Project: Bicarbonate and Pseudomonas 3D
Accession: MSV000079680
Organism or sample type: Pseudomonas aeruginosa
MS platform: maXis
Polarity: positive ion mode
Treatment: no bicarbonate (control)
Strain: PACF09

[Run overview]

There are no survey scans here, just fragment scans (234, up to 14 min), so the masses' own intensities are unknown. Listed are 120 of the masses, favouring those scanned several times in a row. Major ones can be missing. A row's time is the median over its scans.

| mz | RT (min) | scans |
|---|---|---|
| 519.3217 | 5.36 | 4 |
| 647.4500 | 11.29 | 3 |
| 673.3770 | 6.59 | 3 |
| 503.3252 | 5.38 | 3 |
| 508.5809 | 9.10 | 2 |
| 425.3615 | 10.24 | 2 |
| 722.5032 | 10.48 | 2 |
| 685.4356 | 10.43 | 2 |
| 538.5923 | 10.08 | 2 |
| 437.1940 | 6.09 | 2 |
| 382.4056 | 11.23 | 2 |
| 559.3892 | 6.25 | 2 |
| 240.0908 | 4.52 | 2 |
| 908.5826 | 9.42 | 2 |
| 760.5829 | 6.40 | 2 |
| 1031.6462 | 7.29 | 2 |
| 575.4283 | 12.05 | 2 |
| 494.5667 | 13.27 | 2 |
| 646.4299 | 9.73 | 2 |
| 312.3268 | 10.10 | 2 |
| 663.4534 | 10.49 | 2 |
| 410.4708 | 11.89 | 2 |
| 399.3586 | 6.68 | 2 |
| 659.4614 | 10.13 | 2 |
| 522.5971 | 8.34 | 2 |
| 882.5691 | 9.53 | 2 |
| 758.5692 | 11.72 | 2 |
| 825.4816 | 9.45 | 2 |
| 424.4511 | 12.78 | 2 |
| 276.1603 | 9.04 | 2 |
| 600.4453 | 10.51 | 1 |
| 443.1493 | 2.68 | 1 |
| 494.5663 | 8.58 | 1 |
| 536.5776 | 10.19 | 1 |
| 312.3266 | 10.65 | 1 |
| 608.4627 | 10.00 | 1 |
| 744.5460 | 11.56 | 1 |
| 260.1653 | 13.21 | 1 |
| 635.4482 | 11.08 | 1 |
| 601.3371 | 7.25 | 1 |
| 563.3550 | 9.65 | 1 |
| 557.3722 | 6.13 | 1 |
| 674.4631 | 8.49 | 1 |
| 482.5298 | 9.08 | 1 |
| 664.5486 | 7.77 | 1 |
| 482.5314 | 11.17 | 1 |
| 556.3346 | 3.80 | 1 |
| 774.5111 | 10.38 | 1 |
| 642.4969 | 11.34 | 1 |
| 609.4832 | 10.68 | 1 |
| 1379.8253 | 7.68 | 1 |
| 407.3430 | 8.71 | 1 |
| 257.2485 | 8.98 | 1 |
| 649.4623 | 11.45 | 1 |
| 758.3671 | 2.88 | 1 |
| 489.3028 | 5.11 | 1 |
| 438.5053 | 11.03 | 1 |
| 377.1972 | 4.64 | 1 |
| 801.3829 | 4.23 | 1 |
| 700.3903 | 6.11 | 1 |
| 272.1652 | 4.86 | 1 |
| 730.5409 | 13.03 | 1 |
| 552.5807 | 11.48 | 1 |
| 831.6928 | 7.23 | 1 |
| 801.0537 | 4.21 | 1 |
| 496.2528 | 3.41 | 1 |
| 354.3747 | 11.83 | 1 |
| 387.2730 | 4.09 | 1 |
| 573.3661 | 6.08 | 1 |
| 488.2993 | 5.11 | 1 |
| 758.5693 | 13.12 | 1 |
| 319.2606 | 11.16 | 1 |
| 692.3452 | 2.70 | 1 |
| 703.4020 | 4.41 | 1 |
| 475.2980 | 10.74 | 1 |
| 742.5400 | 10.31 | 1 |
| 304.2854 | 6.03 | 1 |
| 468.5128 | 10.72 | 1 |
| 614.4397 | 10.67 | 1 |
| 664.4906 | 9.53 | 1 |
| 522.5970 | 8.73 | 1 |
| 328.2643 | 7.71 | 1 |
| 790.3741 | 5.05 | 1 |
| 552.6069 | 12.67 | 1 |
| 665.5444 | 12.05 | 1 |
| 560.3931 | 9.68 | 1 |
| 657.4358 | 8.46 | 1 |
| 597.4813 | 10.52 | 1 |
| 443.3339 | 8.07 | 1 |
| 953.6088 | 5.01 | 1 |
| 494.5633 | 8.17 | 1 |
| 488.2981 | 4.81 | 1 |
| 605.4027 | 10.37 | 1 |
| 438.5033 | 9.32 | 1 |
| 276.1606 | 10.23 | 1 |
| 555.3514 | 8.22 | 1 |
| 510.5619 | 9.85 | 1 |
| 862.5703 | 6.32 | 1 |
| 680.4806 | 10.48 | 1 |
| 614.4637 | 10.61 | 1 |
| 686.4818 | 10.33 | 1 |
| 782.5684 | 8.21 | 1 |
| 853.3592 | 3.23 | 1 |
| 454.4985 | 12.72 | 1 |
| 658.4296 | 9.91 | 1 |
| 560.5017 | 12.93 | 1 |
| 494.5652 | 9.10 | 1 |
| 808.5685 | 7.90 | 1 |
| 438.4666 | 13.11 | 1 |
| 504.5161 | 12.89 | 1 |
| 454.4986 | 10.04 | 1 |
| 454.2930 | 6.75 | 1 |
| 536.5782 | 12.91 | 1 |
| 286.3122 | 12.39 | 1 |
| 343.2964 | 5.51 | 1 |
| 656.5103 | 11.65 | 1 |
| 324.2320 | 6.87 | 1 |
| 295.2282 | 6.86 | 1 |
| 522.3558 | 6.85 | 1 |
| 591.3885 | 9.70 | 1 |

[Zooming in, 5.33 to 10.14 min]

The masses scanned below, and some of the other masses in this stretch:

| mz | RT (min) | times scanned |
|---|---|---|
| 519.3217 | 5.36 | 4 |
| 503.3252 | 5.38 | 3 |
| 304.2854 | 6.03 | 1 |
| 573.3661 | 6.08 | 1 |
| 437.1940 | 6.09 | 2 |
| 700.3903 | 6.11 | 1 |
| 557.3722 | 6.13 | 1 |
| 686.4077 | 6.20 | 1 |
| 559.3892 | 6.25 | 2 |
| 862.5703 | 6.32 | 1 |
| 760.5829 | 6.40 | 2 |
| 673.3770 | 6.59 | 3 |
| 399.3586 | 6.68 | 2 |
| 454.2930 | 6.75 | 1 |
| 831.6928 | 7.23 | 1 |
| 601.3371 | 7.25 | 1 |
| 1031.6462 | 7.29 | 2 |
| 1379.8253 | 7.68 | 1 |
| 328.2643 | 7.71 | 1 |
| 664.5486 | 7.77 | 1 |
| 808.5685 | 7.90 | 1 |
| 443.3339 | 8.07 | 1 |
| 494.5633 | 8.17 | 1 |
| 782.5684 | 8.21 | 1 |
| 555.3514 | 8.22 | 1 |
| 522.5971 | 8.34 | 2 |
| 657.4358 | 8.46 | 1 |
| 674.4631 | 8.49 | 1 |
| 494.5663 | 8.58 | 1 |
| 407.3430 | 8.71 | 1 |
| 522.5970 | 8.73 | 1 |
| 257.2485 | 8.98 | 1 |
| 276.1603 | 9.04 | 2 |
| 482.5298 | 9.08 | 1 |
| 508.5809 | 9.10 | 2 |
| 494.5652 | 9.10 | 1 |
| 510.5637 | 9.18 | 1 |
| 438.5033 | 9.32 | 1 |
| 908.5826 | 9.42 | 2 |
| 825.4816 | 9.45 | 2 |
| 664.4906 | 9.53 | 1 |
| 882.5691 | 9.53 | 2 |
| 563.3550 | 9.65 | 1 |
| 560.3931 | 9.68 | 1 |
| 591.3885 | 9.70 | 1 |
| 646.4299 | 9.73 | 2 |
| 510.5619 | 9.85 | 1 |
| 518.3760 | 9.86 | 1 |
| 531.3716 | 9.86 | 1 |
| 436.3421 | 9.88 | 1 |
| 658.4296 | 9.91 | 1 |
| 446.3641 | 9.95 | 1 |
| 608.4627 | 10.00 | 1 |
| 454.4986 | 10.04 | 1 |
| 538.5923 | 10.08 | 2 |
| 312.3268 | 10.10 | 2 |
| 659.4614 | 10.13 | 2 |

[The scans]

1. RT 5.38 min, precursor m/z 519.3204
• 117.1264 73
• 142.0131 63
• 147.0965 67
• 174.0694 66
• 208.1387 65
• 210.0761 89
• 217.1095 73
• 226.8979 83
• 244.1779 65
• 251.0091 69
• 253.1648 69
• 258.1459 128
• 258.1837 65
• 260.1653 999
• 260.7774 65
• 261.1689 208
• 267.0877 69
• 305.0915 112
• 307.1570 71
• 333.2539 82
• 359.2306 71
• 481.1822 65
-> Possibly a dimer of the ion at 260.1653. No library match. No confident formula. By mass alone: 142.0131 C5H4NO4+, 117.1264 C7H17O+.

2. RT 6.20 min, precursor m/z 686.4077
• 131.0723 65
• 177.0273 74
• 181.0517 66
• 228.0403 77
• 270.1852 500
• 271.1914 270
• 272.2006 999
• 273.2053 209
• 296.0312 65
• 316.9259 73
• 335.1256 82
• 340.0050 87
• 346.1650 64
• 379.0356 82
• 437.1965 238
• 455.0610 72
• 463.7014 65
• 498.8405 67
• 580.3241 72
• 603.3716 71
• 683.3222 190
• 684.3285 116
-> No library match. Ranked ion formulas (unconfirmed): C42H56NO7+ 0.13.

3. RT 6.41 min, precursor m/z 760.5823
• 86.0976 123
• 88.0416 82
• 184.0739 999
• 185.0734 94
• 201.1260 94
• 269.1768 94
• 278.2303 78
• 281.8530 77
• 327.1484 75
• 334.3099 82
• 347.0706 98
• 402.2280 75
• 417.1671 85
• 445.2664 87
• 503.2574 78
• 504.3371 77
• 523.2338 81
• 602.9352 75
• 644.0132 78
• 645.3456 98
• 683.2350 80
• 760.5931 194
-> Fragments are those of a phosphatidylcholine. Mass fits PC 34:1, C42H82NO8P, as [M+H]+.
Assigned peaks: 334.3099 C22H40NO+; 278.2303 C14H32NO4+; 201.1260 C14H17O+; 184.0739 C5H15NO4P+

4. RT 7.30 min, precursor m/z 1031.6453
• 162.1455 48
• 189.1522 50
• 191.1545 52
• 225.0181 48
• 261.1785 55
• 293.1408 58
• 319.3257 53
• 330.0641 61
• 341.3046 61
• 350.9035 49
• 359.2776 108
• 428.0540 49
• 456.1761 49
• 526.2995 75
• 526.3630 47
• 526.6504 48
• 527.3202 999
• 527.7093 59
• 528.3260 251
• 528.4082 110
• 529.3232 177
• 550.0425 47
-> Ion formula probably C52H96NaO18+. Another ion of the same compound would help confirm this. Some main peaks are unassigned, so the spectrum may be mixed.

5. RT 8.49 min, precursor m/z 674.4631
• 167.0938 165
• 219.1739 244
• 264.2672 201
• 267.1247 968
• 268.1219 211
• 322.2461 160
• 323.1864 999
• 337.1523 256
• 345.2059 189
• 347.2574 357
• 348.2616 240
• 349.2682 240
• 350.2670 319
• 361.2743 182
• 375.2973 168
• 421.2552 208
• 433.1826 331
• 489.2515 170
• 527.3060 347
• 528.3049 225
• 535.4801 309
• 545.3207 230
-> Ion formula probably C39H64NO8+. Confidence 0.57.
Assigned peaks: 528.3049 C31H44O7+•; 433.1826 C23H29O8+; 421.2552 C24H37O6+; 361.2743 C23H37O3+; 350.2670 C21H36NO3+; 347.2574 C22H35O3+; 345.2059 C21H29O4+; 337.1523 C17H23NO6+•; 323.1864 C18H27O5+; 267.1247 C17H17NO2+•; 264.2672 C18H34N+; 219.1739 C15H23O+; 167.0938 C9H13NO2+•

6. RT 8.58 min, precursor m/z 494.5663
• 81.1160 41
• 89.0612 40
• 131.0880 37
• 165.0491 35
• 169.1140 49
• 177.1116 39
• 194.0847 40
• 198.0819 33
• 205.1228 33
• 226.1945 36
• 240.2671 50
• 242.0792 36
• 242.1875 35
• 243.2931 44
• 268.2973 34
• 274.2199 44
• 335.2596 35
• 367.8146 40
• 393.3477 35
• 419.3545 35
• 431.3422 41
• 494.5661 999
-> Ion formula probably C34H72N+.

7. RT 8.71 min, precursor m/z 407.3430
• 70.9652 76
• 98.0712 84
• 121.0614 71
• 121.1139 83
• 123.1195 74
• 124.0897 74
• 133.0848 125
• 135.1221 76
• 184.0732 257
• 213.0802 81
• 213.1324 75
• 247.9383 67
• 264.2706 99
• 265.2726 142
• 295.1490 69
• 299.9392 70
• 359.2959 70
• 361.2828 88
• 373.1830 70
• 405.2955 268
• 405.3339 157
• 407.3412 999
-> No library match. No confident formula.

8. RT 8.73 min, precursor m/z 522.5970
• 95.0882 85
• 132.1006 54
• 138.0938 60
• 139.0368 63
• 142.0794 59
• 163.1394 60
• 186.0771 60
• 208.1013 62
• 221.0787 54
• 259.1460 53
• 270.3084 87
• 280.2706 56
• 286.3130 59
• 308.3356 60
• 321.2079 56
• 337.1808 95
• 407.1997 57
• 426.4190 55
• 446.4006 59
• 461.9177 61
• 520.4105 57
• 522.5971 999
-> Ion formula probably C36H76N+.

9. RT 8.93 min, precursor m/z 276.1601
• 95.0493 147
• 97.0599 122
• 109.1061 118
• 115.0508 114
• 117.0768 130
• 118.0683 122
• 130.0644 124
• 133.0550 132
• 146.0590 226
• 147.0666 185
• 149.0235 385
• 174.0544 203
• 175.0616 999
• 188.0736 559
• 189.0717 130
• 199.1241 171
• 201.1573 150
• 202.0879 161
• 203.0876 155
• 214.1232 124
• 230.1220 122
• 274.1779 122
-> Ion C16H22NO3+, likely [M+H]+ of C16H21NO3; structure open. Some main peaks are unassigned, so the spectrum may be mixed.

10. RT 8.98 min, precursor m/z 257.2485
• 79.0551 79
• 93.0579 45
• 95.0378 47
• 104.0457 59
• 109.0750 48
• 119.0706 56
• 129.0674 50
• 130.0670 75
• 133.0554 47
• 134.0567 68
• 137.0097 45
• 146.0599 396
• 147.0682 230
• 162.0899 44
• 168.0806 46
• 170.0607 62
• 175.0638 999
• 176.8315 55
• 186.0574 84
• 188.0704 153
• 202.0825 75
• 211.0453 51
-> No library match. No confident formula.

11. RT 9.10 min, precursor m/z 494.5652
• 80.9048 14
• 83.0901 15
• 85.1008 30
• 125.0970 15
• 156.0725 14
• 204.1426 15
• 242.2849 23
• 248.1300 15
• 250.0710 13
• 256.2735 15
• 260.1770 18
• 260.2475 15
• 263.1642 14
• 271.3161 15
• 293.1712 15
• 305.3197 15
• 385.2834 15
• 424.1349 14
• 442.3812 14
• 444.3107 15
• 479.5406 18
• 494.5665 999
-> Ion formula probably C34H72N+.

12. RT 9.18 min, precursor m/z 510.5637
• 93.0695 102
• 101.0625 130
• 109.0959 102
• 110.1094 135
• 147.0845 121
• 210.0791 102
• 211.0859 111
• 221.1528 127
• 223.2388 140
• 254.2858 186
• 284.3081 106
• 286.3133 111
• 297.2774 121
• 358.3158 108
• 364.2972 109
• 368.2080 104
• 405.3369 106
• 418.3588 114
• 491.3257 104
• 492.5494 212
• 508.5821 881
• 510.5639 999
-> Ion formula probably C34H72NO+. A better scan would help confirm this.

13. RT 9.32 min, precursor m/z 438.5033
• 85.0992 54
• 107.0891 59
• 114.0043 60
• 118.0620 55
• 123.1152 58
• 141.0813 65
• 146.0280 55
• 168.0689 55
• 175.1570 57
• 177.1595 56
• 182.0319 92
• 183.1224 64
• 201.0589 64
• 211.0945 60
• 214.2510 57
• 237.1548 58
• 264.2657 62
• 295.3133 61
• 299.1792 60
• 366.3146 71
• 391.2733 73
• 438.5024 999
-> Ion formula probably C30H64N+.

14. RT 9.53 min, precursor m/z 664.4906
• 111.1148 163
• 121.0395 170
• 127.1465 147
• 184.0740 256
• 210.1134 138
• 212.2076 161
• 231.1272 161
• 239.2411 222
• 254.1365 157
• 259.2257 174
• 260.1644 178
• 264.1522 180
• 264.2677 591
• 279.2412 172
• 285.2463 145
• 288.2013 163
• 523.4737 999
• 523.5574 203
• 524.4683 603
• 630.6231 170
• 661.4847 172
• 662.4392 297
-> Ion formula probably C35H71NO8P+. Confidence 0.72. Likely class: Glycerophospholipids.
Assigned peaks: 524.4683 C32H62NO4+; 523.4737 C33H63O4+; 285.2463 C20H31N+•; 264.2677 C18H34N+; 260.1644 C16H22NO2+; 259.2257 C15H31O3+; 254.1365 C13H20NO4+; 210.1134 C11H16NO3+

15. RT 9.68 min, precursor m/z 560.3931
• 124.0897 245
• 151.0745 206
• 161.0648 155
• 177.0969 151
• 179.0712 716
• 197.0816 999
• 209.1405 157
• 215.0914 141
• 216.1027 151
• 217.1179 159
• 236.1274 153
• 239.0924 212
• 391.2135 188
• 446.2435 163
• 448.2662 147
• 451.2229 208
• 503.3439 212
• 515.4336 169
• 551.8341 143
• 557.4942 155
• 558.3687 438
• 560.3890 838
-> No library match. No confident formula.

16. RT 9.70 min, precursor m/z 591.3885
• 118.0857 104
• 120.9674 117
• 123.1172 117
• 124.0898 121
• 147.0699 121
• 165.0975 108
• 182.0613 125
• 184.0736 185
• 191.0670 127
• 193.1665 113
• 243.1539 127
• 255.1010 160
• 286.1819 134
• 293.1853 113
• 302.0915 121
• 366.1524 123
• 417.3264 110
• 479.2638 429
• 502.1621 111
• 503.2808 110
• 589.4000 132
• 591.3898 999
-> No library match. No confident formula. By mass alone: 123.1172 C9H15+, 118.0857 C5H12NO2+.

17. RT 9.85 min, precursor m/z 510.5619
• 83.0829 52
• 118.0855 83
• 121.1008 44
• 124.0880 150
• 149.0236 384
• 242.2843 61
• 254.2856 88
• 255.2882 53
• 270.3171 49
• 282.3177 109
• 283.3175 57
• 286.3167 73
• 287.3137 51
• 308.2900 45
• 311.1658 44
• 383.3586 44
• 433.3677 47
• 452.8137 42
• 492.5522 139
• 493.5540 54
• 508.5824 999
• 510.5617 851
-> Ion formula probably C34H72NO+. A better scan would help confirm this.

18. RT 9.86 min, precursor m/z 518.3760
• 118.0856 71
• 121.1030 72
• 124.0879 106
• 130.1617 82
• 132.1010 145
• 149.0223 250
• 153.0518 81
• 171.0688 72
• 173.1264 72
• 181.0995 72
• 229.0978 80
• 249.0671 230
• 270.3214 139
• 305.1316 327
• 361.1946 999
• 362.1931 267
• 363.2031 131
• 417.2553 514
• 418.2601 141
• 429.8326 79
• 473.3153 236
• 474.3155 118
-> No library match. Ranked ion formulas (unconfirmed): C31H53NO3P+ 0.11. Mass differences fit C2H7N to 473.3153. By mass alone: 118.0856 C5H12NO2+.

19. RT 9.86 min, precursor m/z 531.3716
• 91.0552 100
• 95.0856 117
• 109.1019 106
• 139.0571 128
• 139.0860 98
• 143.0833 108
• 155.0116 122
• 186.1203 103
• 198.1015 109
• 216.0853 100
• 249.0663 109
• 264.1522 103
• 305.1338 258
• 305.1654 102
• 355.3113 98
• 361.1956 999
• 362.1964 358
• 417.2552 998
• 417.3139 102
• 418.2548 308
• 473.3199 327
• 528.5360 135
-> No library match. No confident formula. By mass alone: 109.1019 C8H13+, 95.0856 C7H11+, 91.0552 C7H7+.

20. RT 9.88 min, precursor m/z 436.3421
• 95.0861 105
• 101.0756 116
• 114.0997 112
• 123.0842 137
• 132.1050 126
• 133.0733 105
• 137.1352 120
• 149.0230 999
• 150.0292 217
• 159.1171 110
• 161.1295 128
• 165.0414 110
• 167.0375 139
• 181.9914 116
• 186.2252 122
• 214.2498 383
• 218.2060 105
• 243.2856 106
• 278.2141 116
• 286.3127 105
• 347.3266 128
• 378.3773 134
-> The ion is C26H46NO4+. Some main peaks are unassigned, so the spectrum may be mixed.

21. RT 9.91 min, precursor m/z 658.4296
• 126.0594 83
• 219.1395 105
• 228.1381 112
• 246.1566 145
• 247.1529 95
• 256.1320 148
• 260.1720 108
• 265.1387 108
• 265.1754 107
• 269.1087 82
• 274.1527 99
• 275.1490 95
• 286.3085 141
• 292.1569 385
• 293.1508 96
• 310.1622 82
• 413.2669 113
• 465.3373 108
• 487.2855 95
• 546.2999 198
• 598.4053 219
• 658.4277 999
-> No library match. No confident formula. Mass differences fit C2H4O2 to 598.4053.

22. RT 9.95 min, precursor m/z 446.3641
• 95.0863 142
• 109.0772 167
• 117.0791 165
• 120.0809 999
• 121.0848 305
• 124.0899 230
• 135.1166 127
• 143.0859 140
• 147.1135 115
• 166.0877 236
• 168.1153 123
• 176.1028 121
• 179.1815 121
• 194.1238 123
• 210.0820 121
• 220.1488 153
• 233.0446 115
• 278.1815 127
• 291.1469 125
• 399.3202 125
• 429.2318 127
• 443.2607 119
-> Ion formula probably C28H48NO3+.

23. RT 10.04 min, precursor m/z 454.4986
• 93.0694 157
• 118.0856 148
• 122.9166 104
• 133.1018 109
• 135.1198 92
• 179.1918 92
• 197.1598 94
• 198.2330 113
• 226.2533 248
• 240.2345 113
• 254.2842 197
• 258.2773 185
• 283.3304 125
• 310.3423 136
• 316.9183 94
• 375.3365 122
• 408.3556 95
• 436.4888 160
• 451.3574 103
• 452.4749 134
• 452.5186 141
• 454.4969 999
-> Ion formula probably C30H64NO+.

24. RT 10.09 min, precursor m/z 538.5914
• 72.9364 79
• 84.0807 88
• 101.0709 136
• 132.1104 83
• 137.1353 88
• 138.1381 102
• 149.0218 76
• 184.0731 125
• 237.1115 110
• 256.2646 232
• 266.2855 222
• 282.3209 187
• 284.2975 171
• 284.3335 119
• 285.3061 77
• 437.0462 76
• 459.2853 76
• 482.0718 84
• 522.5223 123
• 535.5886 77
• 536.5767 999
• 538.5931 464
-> Ion formula probably C36H76NO+.

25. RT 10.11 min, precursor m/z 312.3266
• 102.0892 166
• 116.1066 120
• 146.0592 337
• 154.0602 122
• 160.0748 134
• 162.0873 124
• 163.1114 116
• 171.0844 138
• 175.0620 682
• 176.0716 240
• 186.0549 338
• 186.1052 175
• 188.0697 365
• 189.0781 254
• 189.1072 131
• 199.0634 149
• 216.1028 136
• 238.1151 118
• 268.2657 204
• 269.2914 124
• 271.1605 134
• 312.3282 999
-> Ion formula probably C20H42NO+. A better scan would help confirm this. Some main peaks are unassigned, so the spectrum may be mixed.

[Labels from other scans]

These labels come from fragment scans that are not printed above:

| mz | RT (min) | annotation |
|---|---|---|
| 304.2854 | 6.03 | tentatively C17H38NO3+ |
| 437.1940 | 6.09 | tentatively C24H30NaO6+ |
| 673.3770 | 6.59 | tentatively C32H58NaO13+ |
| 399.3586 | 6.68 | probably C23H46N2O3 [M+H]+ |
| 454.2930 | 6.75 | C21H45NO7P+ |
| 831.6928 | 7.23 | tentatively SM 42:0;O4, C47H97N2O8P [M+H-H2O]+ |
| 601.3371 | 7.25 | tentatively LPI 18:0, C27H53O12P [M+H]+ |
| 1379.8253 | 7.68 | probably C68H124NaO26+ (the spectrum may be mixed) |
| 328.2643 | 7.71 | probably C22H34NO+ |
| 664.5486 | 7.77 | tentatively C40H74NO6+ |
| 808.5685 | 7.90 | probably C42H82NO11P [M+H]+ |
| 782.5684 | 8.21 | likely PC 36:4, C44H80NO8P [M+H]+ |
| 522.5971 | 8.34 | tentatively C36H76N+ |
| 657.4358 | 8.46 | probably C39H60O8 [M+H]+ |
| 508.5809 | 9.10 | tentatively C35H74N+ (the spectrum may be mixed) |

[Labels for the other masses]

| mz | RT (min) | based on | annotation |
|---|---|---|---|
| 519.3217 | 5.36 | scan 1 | unassigned |
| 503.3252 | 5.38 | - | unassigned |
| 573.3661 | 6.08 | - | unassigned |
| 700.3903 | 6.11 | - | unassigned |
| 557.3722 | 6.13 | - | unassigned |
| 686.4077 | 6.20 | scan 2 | unassigned |
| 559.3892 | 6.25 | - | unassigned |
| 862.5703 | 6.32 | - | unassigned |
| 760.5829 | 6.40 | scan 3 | PC 34:1, C42H82NO8P [M+H]+ |
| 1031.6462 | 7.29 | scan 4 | tentatively C52H96NaO18+ (the spectrum may be mixed) |
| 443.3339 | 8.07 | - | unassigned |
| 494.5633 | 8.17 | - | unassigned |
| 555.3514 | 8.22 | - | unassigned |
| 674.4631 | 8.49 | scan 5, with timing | probably [M+NH4]+ of the molecule that gives 657.4358 (C39H60O8) |
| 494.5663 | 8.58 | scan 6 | tentatively C34H72N+ |
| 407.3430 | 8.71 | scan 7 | unassigned |
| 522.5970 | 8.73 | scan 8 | tentatively C36H76N+ |
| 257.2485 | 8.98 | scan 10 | unassigned |
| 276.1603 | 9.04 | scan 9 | probably C16H21NO3 [M+H]+ (the spectrum may be mixed) |
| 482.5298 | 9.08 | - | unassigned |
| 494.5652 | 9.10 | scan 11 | tentatively C34H72N+ |
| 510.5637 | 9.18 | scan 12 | tentatively C34H72NO+ |
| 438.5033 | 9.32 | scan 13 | tentatively C30H64N+ |
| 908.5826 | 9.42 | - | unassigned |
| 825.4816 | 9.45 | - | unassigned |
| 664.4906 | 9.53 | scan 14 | tentatively C35H71NO8P+ |
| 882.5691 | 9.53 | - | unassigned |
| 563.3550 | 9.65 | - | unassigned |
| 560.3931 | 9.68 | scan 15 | unassigned |
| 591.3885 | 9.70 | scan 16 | unassigned |
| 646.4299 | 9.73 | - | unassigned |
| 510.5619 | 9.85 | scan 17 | tentatively C34H72NO+ |
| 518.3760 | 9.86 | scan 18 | unassigned |
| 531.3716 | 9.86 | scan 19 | unassigned |
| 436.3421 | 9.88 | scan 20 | probably C26H46NO4+ (the spectrum may be mixed) |
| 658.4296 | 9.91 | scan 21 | unassigned |
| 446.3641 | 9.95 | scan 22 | tentatively C28H48NO3+ |
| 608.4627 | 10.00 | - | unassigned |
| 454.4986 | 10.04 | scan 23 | tentatively C30H64NO+ |
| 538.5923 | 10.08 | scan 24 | tentatively C36H76NO+ |
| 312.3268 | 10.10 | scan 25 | tentatively C20H42NO+ (the spectrum may be mixed) |
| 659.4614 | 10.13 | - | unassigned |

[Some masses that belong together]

- At 8.46 min, 2 masses probably come from one molecule, C39H60O8: 657.4358 [M+H]+ and 674.4631 [M+NH4]+.